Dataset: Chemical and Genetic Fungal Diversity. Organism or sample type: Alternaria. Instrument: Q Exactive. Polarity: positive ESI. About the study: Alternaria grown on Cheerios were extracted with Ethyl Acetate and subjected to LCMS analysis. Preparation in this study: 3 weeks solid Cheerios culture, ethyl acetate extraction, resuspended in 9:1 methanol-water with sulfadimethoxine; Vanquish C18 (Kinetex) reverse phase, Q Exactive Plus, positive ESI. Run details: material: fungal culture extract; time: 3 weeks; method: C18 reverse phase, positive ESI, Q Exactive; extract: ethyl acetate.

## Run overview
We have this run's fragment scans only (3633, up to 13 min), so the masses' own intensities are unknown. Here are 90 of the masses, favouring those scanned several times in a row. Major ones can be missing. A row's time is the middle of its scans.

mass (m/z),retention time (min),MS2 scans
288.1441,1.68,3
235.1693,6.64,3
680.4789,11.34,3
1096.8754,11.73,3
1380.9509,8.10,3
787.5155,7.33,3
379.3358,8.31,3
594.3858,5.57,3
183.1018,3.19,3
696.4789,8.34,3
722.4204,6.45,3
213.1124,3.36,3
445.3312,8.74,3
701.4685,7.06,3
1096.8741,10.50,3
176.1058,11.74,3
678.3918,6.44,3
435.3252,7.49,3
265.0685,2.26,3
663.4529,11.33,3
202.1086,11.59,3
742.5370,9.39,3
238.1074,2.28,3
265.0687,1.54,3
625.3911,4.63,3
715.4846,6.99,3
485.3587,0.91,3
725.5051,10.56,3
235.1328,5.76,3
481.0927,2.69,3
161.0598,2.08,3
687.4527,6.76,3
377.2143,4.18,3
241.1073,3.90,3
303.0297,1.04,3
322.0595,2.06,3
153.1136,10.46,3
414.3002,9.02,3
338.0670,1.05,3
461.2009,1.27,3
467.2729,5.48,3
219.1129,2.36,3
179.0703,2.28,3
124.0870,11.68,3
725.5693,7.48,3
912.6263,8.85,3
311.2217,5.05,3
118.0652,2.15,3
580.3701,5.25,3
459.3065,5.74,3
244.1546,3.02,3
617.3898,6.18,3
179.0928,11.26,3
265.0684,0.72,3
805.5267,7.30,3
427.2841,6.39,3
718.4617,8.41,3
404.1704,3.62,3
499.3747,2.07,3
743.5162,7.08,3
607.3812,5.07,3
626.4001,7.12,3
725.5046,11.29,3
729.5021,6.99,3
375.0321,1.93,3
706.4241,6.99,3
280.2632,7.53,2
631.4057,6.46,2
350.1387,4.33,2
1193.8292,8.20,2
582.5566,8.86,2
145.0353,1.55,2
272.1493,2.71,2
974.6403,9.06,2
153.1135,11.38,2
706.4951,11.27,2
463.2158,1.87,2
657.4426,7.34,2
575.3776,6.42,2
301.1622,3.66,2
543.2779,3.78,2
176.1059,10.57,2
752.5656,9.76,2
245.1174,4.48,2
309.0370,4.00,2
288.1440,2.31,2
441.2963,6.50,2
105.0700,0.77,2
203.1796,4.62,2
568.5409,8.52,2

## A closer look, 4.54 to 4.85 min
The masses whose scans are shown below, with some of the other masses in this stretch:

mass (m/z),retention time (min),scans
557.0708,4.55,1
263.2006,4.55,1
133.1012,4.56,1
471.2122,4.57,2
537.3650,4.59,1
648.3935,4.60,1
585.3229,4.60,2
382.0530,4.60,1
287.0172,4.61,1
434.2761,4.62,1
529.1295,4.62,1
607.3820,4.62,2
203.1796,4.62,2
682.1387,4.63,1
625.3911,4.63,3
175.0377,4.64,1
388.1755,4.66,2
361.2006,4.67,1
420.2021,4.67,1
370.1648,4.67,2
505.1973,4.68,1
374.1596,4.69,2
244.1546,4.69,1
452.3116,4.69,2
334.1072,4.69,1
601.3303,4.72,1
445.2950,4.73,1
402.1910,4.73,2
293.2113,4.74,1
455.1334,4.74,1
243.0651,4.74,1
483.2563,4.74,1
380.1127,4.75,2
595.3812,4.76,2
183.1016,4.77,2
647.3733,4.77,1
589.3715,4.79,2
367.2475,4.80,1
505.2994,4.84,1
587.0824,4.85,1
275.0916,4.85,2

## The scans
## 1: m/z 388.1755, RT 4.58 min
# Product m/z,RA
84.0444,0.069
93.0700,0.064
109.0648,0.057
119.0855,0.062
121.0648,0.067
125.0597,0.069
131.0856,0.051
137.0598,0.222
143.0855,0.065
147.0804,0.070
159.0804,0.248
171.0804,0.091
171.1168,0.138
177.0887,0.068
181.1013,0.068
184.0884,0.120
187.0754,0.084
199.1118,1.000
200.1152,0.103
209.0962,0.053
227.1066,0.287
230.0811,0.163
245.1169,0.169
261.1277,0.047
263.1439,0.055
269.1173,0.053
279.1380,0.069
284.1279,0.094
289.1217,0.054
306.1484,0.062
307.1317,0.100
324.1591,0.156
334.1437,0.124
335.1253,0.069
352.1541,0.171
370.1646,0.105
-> Ion C21H26NO6+, likely [M+H]+ of C21H25NO6; structure open. Estimated probability 0.96.
Ranked candidates for C21H25NO6 [M+H]+: CC=C(C=C(C)C=CC=CC=C(C)C(=O)C1C(=O)NC2(O)CCOC12)C(=O)O 20%; CC=C(C=C(C)C=CC=CC=C(C)C(=O)C12OC1C(C)(O)NC2=O)C(=O)OC (in silico) 4%; other 76%
Assigned peaks: 370.1646 C21H24NO5+ (H2O lost); 352.1541 C21H22NO4+ (2 H2O lost); 334.1437 C21H20NO3+ (3 H2O lost); 324.1591 C20H22NO3+ (CH2O2 + H2O lost); 307.1317 C20H19O3+; 306.1484 C20H20NO2+; 289.1217 C20H17O2+; 284.1279 C17H18NO3+ (C4H8O3 lost); 279.1380 C19H19O2+ (C2H7NO4 lost); 269.1173 C17H17O3+ (C4H9NO3 lost); 263.1439 C19H19O+ (C2H7NO5 lost); 261.1277 C19H17O+; 245.1169 C15H17O3+ (C6H9NO3 lost); 230.0811 C13H12NO3+ (C8H14O3 lost); 227.1066 C15H15O2+ (C6H11NO4 lost); 209.0962 C15H13O+ (C6H13NO5 lost); 199.1118 C14H15O+ (C7H11NO5 lost); 187.0754 C12H11O2+; 184.0884 C13H12O+•; 181.1013 C14H13+; 171.1168 C13H15+; 171.0804 C12H11O+; 159.0804 C11H11O+; 147.0804 C10H11O+; 143.0855 C11H11+; 137.0598 C8H9O2+; 131.0856 C10H11+; 125.0597 C7H9O2+; 121.0648 C8H9O+; 119.0855 C9H11+; 109.0648 C7H9O+; 93.0700 C7H9+; 84.0444 C4H6NO+

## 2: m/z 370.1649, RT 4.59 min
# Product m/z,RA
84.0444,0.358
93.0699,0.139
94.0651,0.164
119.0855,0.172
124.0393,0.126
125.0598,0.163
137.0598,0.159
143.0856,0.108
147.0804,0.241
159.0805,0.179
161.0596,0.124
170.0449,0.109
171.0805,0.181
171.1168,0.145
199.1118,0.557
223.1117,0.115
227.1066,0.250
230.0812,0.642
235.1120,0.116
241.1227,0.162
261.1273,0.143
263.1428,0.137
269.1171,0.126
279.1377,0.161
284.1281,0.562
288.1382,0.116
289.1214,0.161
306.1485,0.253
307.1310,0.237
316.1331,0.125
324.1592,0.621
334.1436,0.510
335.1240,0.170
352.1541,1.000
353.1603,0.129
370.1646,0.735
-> Comes out with scan 1, and the two masses fit one molecule, C21H25NO6, as [M+H]+ there and [M+H-H2O]+ here. The ion is then C21H24NO5+.
Assigned peaks: 370.1646 C21H24NO5+ precursor; 352.1541 C21H22NO4+ (H2O lost); 334.1436 C21H20NO3+ (2 H2O lost); 324.1592 C20H22NO3+ (CH2O2 lost); 316.1331 C21H18NO2+ (3 H2O lost); 306.1485 C20H20NO2+ (CH2O2 + H2O lost); 289.1214 C20H17O2+; 288.1382 C20H18NO+; 284.1281 C17H18NO3+ (C4H6O2 lost); 279.1377 C19H19O2+ (C2H5NO3 lost); 269.1171 C17H17O3+ (C4H7NO2 lost); 263.1428 C19H19O+ (C2H5NO4 lost); 261.1273 C19H17O+ (C2H7NO4 lost); 241.1227 C16H17O2+ (C5H7NO3 lost); 235.1120 C17H15O+ (C4H9NO4 lost); 230.0812 C13H12NO3+ (C8H12O2 lost); 227.1066 C15H15O2+ (C6H9NO3 lost); 223.1117 C16H15O+ (C5H9NO4 lost); 199.1118 C14H15O+ (C7H9NO4 lost); 171.1168 C13H15+ (C8H9NO5 lost); 171.0805 C12H11O+ (C9H13NO4 lost); 170.0449 C7H8NO4+; 161.0596 C10H9O2+; 159.0805 C11H11O+; 147.0804 C10H11O+; 143.0856 C11H11+; 137.0598 C8H9O2+; 125.0598 C7H9O2+; 124.0393 C6H6NO2+; 119.0855 C9H11+; 94.0651 C6H8N+; 93.0699 C7H9+; 84.0444 C4H6NO+

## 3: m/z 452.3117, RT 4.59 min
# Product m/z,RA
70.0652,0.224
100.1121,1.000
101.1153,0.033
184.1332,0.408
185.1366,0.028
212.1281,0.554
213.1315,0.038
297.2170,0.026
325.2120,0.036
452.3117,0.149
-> Ion C24H42N3O5+, likely [M+H]+ of C24H41N3O5; structure open. Estimated probability 0.81. Class: Peptidomimetics.
Assigned peaks: 452.3117 C24H42N3O5+ precursor; 212.1281 C11H18NO3+; 184.1332 C10H18NO2+; 100.1121 C6H14N+; 70.0652 C4H8N+

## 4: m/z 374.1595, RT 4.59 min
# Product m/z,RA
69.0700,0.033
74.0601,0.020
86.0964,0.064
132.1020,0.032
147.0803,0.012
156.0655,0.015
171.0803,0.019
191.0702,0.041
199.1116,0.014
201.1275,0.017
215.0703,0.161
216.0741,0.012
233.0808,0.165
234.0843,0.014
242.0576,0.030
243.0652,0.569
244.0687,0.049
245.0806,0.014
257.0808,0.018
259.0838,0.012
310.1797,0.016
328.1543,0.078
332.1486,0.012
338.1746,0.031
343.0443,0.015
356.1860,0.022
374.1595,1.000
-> Tentative composition C20H24NO6+. Estimated probability 0.59.
Assigned peaks: 374.1595 C20H24NO6+ precursor; 328.1543 C19H22NO4+ (CH2O2 lost); 243.0652 C14H11O4+ (C6H13NO2 lost); 233.0808 C13H13O4+ (C7H11NO2 lost); 215.0703 C13H11O3+ (C7H13NO3 lost); 191.0702 C11H11O3+ (C9H13NO3 lost); 132.1020 C6H14NO2+; 86.0964 C5H12N+; 69.0700 C5H9+

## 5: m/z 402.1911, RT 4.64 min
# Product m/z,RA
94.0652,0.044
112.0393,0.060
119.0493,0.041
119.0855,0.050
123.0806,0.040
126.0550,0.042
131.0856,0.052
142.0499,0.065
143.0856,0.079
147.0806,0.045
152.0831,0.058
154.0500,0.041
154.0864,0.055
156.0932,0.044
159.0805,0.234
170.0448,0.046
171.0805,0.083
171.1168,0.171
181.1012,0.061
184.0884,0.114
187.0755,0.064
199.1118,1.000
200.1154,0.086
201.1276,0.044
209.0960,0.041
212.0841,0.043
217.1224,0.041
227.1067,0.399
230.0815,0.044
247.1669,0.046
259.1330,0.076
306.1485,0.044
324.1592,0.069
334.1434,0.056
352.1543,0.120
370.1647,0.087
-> Ion C22H28NO6+, likely [M+H]+ of C22H27NO6; structure open. Estimated probability 0.94.
Ranked candidates for C22H27NO6 [M+H]+: Lucilactaene, CC=C(C=C(C)C=CC=CC=C(C)C(=O)C1C(O)=NC2(O)CCOC12)C(=O)OC 32%; CC=C(C=C(C)C=CC=CC=C(C)C(=O)C12OC1C(CCO)NC2=O)C(=O)OC 15%; other 53%
Assigned peaks: 370.1647 C21H24NO5+ (CH4O lost); 352.1543 C21H22NO4+; 334.1434 C21H20NO3+; 324.1592 C20H22NO3+ (C2H6O3 lost); 306.1485 C20H20NO2+; 259.1330 C16H19O3+ (C6H9NO3 lost); 230.0815 C13H12NO3+ (C9H16O3 lost); 227.1067 C15H15O2+ (C7H13NO4 lost); 217.1224 C14H17O2+ (C8H11NO4 lost); 209.0960 C15H13O+ (C7H15NO5 lost); 201.1276 C14H17O+; 199.1118 C14H15O+; 187.0755 C12H11O2+; 184.0884 C13H12O+•; 181.1012 C14H13+; 171.1168 C13H15+; 171.0805 C12H11O+; 170.0448 C7H8NO4+; 159.0805 C11H11O+; 154.0864 C8H12NO2+; 154.0500 C7H8NO3+; 147.0806 C10H11O+; 143.0856 C11H11+; 142.0499 C6H8NO3+; 131.0856 C10H11+; 126.0550 C6H8NO2+; 123.0806 C8H11O+; 119.0855 C9H11+; 119.0493 C8H7O+; 112.0393 C5H6NO2+; 94.0652 C6H8N+

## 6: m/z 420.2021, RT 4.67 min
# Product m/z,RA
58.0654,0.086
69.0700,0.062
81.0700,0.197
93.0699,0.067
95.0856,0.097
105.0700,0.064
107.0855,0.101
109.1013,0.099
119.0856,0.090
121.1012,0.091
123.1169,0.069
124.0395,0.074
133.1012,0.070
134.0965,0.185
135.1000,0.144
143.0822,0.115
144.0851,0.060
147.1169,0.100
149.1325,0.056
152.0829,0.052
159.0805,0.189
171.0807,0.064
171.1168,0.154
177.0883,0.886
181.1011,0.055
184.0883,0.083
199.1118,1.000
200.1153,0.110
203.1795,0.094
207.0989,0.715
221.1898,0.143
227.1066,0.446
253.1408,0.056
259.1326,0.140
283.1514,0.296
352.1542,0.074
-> Tentative composition C22H30NO7+. Another ion of the same compound would help confirm this. Estimated probability 0.80.
Assigned peaks: 352.1542 C21H22NO4+; 259.1326 C16H19O3+ (C6H11NO4 lost); 227.1066 C15H15O2+ (C7H15NO5 lost); 221.1898 C15H25O+ (C7H5NO6 lost); 203.1795 C15H23+; 199.1118 C14H15O+; 181.1011 C14H13+; 171.1168 C13H15+; 171.0807 C12H11O+; 159.0805 C11H11O+; 149.1325 C11H17+; 147.1169 C11H15+; 134.0965 C9H12N+; 133.1012 C10H13+; 124.0395 C6H6NO2+; 123.1169 C9H15+; 121.1012 C9H13+; 119.0856 C9H11+; 109.1013 C8H13+; 107.0855 C8H11+; 105.0700 C8H9+; 95.0856 C7H11+; 93.0699 C7H9+; 81.0700 C6H9+; 69.0700 C5H9+; 58.0654 C3H8N+

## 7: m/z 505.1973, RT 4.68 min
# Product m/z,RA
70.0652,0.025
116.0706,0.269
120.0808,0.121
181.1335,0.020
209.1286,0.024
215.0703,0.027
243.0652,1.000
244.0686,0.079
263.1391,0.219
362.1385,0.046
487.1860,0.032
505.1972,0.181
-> Tentative composition C28H29N2O7+. Estimated probability 0.51.
Assigned peaks: 505.1972 C28H29N2O7+ precursor; 362.1385 C22H20NO4+ (C6H9NO3 lost); 263.1391 C14H19N2O3+; 243.0652 C14H11O4+; 120.0808 C8H10N+; 116.0706 C5H10NO2+

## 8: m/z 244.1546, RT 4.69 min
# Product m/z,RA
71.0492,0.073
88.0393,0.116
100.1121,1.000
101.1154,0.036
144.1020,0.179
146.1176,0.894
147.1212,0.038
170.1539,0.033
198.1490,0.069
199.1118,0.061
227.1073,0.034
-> Composition C12H22NO4+; not identified further. Estimated probability 1.00.
Assigned peaks: 198.1490 C11H20NO2+ (CH2O2 lost); 146.1176 C7H16NO2+ (C5H6O2 lost); 144.1020 C7H14NO2+ (C5H8O2 lost); 100.1121 C6H14N+ (C6H8O4 lost); 88.0393 C3H6NO2+ (C9H16O2 lost); 71.0492 C4H7O+ (C8H15NO3 lost)

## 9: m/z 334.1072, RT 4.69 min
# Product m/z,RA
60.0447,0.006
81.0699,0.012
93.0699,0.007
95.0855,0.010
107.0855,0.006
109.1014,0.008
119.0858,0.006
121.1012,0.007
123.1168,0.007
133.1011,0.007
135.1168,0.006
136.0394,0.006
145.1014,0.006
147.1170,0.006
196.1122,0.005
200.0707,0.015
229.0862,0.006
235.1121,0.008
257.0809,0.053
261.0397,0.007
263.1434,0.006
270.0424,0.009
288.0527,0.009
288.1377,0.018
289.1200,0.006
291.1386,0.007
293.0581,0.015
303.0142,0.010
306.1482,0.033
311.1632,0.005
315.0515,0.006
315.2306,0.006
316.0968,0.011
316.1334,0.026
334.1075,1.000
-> Tentative composition C20H16NO4+.

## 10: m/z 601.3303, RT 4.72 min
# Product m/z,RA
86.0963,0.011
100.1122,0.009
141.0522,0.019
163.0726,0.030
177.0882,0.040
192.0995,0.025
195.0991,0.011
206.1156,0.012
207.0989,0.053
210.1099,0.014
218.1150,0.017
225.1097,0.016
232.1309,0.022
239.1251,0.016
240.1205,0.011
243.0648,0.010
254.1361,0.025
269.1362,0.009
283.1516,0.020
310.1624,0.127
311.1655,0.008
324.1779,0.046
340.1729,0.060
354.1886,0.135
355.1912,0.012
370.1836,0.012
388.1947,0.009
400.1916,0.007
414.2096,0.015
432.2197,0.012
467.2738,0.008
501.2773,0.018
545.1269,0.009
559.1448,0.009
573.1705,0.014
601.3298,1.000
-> Small ions: 100.1122 C6H14N+, 86.0963 C5H12N+. No formula scored well. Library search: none.

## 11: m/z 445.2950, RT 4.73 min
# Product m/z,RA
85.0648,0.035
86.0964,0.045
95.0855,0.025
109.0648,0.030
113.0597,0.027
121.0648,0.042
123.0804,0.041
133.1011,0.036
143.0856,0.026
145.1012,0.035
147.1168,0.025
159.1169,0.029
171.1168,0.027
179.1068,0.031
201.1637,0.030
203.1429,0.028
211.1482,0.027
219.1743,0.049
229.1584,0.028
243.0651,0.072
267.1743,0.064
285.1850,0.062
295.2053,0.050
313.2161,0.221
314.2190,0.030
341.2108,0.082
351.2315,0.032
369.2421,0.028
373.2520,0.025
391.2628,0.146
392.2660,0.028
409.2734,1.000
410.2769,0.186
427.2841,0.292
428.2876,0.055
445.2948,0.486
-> Composition C27H41O5+; not identified further. Estimated probability 1.00.
Assigned peaks: 445.2948 C27H41O5+ precursor; 427.2841 C27H39O4+ (H2O lost); 409.2734 C27H37O3+ (2 H2O lost); 391.2628 C27H35O2+ (3 H2O lost); 341.2108 C22H29O3+ (C5H12O2 lost); 313.2161 C21H29O2+ (C6H12O3 lost); 295.2053 C21H27O+ (C6H14O4 lost); 285.1850 C19H25O2+ (C8H16O3 lost); 267.1743 C19H23O+ (C8H18O4 lost); 243.0651 C14H11O4+; 219.1743 C15H23O+; 123.0804 C8H11O+; 121.0648 C8H9O+

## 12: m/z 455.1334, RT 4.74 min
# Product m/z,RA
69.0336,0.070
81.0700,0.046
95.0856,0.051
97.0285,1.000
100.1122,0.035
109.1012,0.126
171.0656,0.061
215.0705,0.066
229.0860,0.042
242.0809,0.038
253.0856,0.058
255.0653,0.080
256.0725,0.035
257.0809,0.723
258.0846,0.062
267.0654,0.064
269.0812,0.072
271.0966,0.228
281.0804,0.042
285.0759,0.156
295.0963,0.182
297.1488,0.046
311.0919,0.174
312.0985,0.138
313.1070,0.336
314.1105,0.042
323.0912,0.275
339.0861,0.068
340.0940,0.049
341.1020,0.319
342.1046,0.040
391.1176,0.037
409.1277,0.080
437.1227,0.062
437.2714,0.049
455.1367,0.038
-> Composition C24H23O9+; not identified further. Estimated probability 0.94.
Assigned peaks: 455.1367 C24H23O9+ precursor; 437.1227 C24H21O8+ (H2O lost); 409.1277 C23H21O7+ (CH2O2 lost); 341.1020 C19H17O6+ (C5H6O3 lost); 339.0861 C19H15O6+ (C5H8O3 lost); 323.0912 C19H15O5+ (C5H8O4 lost); 313.1070 C18H17O5+ (C6H6O4 lost); 312.0985 C18H16O5+•; 311.0919 C18H15O5+ (C6H8O4 lost); 295.0963 C18H15O4+ (C6H8O5 lost); 285.0759 C16H13O5+ (C8H10O4 lost); 281.0804 C17H13O4+ (C7H10O5 lost); 271.0966 C16H15O4+ (C8H8O5 lost); 269.0812 C16H13O4+ (C8H10O5 lost); 267.0654 C16H11O4+ (C8H12O5 lost); 257.0809 C15H13O4+ (C9H10O5 lost); 255.0653 C15H11O4+; 253.0856 C16H13O3+; 229.0860 C14H13O3+; 215.0705 C13H11O3+; 171.0656 C8H11O4+; 109.1012 C8H13+; 97.0285 C5H5O2+; 95.0856 C7H11+; 81.0700 C6H9+; 69.0336 C4H5O+

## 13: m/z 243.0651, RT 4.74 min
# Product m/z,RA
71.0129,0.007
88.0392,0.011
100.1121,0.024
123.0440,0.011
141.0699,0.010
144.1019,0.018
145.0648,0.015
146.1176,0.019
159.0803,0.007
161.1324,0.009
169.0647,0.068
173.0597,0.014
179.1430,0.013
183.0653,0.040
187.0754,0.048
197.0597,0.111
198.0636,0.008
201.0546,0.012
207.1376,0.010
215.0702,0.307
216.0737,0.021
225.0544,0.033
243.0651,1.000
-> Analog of 1,5-dihydroxyanthraquinone (O=C1c2cccc(O)c2C(=O)c2cccc(O)c21); mass difference +2.0157, +H2. That gives C14H10O4 ([M+H]+). The formula is firmer than the structure.
Assigned peaks: 243.0651 C14H11O4+ precursor; 225.0544 C14H9O3+ (H2O lost); 215.0702 C13H11O3+ (CO lost); 201.0546 C12H9O3+ (C2H2O lost); 197.0597 C13H9O2+ (CH2O2 lost); 187.0754 C12H11O2+ (C2O2 lost); 169.0647 C12H9O+ (C2H2O3 lost); 159.0803 C11H11O+ (C3O3 lost); 141.0699 C11H9+ (C3H2O4 lost); 123.0440 C7H7O2+ (C7H4O2 lost)

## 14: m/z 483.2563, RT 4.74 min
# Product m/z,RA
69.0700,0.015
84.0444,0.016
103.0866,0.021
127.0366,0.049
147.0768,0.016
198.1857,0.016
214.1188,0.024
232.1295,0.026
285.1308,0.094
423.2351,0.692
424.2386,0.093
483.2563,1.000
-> Ion C23H40NaO9+, likely [M+Na]+ of C23H40O9; structure open. Estimated probability 1.00. Class: Prenol lipids.
Assigned peaks: 483.2563 C23H40NaO9+ precursor; 423.2351 C21H36NaO7+ (C2H4O2 lost); 285.1308 C12H22NaO6+ (C11H18O3 lost); 127.0366 C4H8NaO3+

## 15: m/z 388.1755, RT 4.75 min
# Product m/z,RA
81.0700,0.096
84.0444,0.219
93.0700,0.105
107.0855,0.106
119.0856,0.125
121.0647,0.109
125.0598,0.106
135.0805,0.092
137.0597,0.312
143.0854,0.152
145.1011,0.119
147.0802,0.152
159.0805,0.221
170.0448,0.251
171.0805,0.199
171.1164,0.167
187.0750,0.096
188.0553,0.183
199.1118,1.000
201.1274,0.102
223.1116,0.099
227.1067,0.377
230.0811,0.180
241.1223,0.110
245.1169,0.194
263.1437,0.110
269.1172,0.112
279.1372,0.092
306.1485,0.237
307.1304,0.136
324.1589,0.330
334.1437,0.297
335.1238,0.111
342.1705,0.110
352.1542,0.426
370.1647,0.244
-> Ion C21H26NO6+, likely [M+H]+ of C21H25NO6; structure open. Estimated probability 0.95.
Ranked candidates for C21H25NO6 [M+H]+: CC=C(C=C(C)C=CC=CC=C(C)C(=O)C1C(=O)NC2(O)CCOC12)C(=O)O 19%; CC=C(C=C(C)C=CC=CC=C(C)C(=O)C12OC1C(C)(O)NC2=O)C(=O)OC (in silico) 4%; other 77%
Assigned peaks: 370.1647 C21H24NO5+ (H2O lost); 352.1542 C21H22NO4+ (2 H2O lost); 342.1705 C20H24NO4+ (CH2O2 lost); 334.1437 C21H20NO3+ (3 H2O lost); 324.1589 C20H22NO3+ (CH2O2 + H2O lost); 306.1485 C20H20NO2+; 279.1372 C19H19O2+ (C2H7NO4 lost); 269.1172 C17H17O3+ (C4H9NO3 lost); 263.1437 C19H19O+ (C2H7NO5 lost); 245.1169 C15H17O3+ (C6H9NO3 lost); 241.1223 C16H17O2+ (C5H9NO4 lost); 230.0811 C13H12NO3+ (C8H14O3 lost); 227.1067 C15H15O2+ (C6H11NO4 lost); 223.1116 C16H15O+ (C5H11NO5 lost); 201.1274 C14H17O+ (C7H9NO5 lost); 199.1118 C14H15O+ (C7H11NO5 lost); 188.0553 C7H10NO5+; 187.0750 C12H11O2+; 171.1164 C13H15+; 171.0805 C12H11O+; 170.0448 C7H8NO4+; 159.0805 C11H11O+; 147.0802 C10H11O+; 145.1011 C11H13+; 143.0854 C11H11+; 137.0597 C8H9O2+; 135.0805 C9H11O+; 125.0598 C7H9O2+; 121.0647 C8H9O+; 119.0856 C9H11+; 107.0855 C8H11+; 93.0700 C7H9+; 84.0444 C4H6NO+; 81.0700 C6H9+

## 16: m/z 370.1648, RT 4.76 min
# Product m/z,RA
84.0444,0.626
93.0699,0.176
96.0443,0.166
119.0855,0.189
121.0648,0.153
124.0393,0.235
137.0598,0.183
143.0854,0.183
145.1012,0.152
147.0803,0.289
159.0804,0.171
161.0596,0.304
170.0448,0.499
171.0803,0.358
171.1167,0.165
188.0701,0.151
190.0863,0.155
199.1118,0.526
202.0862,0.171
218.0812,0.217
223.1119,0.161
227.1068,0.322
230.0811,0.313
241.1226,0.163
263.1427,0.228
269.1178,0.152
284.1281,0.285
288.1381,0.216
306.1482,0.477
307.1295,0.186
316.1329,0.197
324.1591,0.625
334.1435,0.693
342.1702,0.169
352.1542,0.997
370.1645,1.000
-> Appears at about the same time as scan 1, and together they fit one molecule, C21H25NO6, as [M+H]+ there and [M+H-H2O]+ here. The ion is then C21H24NO5+.
Assigned peaks: 370.1645 C21H24NO5+ precursor; 352.1542 C21H22NO4+ (H2O lost); 342.1702 C20H24NO4+ (CO lost); 334.1435 C21H20NO3+ (2 H2O lost); 324.1591 C20H22NO3+ (CH2O2 lost); 316.1329 C21H18NO2+ (3 H2O lost); 306.1482 C20H20NO2+ (CH2O2 + H2O lost); 288.1381 C20H18NO+; 284.1281 C17H18NO3+ (C4H6O2 lost); 269.1178 C17H17O3+ (C4H7NO2 lost); 263.1427 C19H19O+ (C2H5NO4 lost); 241.1226 C16H17O2+ (C5H7NO3 lost); 230.0811 C13H12NO3+ (C8H12O2 lost); 227.1068 C15H15O2+ (C6H9NO3 lost); 223.1119 C16H15O+ (C5H9NO4 lost); 218.0812 C12H12NO3+ (C9H12O2 lost); 202.0862 C12H12NO2+ (C9H12O3 lost); 199.1118 C14H15O+ (C7H9NO4 lost); 190.0863 C11H12NO2+ (C10H12O3 lost); 188.0701 C11H10NO2+ (C10H14O3 lost); 171.1167 C13H15+ (C8H9NO5 lost); 171.0803 C12H11O+ (C9H13NO4 lost); 170.0448 C7H8NO4+; 161.0596 C10H9O2+; 159.0804 C11H11O+; 147.0803 C10H11O+; 145.1012 C11H13+; 143.0854 C11H11+; 137.0598 C8H9O2+; 124.0393 C6H6NO2+; 121.0648 C8H9O+; 119.0855 C9H11+; 96.0443 C5H6NO+; 93.0699 C7H9+; 84.0444 C4H6NO+

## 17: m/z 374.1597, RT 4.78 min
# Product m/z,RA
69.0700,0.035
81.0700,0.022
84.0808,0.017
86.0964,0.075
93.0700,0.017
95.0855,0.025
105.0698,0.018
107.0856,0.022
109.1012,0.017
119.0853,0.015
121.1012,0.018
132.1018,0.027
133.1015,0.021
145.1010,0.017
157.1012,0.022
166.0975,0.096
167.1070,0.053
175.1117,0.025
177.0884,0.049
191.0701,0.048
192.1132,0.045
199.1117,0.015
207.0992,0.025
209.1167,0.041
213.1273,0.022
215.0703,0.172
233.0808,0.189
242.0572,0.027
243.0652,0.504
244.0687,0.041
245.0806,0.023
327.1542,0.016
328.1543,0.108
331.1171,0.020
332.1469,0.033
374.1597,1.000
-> Tentative composition C20H24NO6+. Estimated probability 0.59.
Assigned peaks: 374.1597 C20H24NO6+ precursor; 328.1543 C19H22NO4+ (CH2O2 lost); 245.0806 C14H13O4+ (C6H11NO2 lost); 243.0652 C14H11O4+ (C6H13NO2 lost); 233.0808 C13H13O4+ (C7H11NO2 lost); 215.0703 C13H11O3+ (C7H13NO3 lost); 213.1273 C15H17O+ (C5H7NO5 lost); 209.1167 C12H17O3+ (C8H7NO3 lost); 191.0701 C11H11O3+ (C9H13NO3 lost); 175.1117 C12H15O+ (C8H9NO5 lost); 167.1070 C10H15O2+; 157.1012 C12H13+; 133.1015 C10H13+; 132.1018 C6H14NO2+; 107.0856 C8H11+; 95.0855 C7H11+; 86.0964 C5H12N+; 81.0700 C6H9+; 69.0700 C5H9+

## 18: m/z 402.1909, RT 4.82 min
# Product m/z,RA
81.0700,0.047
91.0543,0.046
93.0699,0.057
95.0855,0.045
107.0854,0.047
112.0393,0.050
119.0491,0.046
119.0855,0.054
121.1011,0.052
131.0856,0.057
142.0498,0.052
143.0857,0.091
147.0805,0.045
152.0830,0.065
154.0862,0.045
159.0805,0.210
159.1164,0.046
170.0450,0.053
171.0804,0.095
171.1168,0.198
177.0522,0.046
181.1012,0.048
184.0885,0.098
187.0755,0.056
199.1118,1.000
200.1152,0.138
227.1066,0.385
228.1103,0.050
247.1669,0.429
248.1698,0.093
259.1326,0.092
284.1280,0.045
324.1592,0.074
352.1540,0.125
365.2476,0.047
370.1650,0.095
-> Ion C22H28NO6+, likely [M+H]+ of C22H27NO6; structure open. Estimated probability 0.93.
Ranked candidates for C22H27NO6 [M+H]+: Lucilactaene, CC=C(C=C(C)C=CC=CC=C(C)C(=O)C1C(O)=NC2(O)CCOC12)C(=O)OC 32%; CC=C(C=C(C)C=CC=CC=C(C)C(=O)C12OC1C(CCO)NC2=O)C(=O)OC 15%; other 53%
Assigned peaks: 370.1650 C21H24NO5+ (CH4O lost); 352.1540 C21H22NO4+; 324.1592 C20H22NO3+ (C2H6O3 lost); 284.1280 C17H18NO3+ (C5H10O3 lost); 259.1326 C16H19O3+ (C6H9NO3 lost); 227.1066 C15H15O2+ (C7H13NO4 lost); 199.1118 C14H15O+; 187.0755 C12H11O2+; 181.1012 C14H13+; 171.1168 C13H15+; 171.0804 C12H11O+; 170.0450 C7H8NO4+; 159.1164 C12H15+; 159.0805 C11H11O+; 154.0862 C8H12NO2+; 147.0805 C10H11O+; 143.0857 C11H11+; 142.0498 C6H8NO3+; 131.0856 C10H11+; 121.1011 C9H13+; 119.0855 C9H11+; 119.0491 C8H7O+; 112.0393 C5H6NO2+; 107.0854 C8H11+; 95.0855 C7H11+; 93.0699 C7H9+; 91.0543 C7H7+; 81.0700 C6H9+

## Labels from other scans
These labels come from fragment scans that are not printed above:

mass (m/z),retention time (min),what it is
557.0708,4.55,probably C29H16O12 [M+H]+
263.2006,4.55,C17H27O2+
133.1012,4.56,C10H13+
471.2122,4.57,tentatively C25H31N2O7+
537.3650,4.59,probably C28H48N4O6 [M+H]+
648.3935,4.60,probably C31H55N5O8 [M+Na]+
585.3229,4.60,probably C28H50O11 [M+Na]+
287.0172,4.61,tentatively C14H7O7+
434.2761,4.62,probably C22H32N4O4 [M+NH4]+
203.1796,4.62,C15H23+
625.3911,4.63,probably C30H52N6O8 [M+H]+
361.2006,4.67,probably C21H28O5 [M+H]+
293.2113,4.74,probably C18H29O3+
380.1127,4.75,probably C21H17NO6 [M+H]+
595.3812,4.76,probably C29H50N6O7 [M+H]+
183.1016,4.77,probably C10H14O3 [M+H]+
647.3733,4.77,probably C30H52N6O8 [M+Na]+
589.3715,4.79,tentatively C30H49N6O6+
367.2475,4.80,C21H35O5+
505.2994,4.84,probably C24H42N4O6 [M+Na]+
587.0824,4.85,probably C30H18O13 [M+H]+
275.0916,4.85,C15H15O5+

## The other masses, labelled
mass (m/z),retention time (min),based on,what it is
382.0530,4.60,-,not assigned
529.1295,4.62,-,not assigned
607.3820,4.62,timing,probably [M+H-H2O]+ of the molecule that gives 625.3911 (C30H52N6O8)
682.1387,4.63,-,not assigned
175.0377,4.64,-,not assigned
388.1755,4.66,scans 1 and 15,probably C21H25NO6 [M+H]+
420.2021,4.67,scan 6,tentatively C22H30NO7+
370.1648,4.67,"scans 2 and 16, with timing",probably [M+H-H2O]+ of the molecule that gives 388.1755 (C21H25NO6)
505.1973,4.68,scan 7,tentatively C28H29N2O7+
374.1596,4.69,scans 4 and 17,tentatively C20H24NO6+
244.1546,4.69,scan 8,C12H22NO4+
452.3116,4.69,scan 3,probably C24H41N3O5 [M+H]+
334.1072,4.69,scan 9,tentatively C20H16NO4+
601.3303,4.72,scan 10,not assigned
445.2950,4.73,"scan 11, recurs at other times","C27H41O5+ (perhaps background, or a peak's tail)"
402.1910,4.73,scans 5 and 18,probably C22H27NO6 [M+H]+
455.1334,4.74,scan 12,C24H23O9+
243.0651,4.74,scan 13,probably C14H10O4 [M+H]+
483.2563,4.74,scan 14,probably C23H40O9 [M+Na]+

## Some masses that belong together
- At 4.63 min, 2 masses probably come from one molecule, C30H52N6O8: 625.3911 [M+H]+ and 607.3820 [M+H-H2O]+.
- At 4.66 min, 2 masses probably come from one molecule, C21H25NO6: 388.1755 [M+H]+ and 370.1648 [M+H-H2O]+.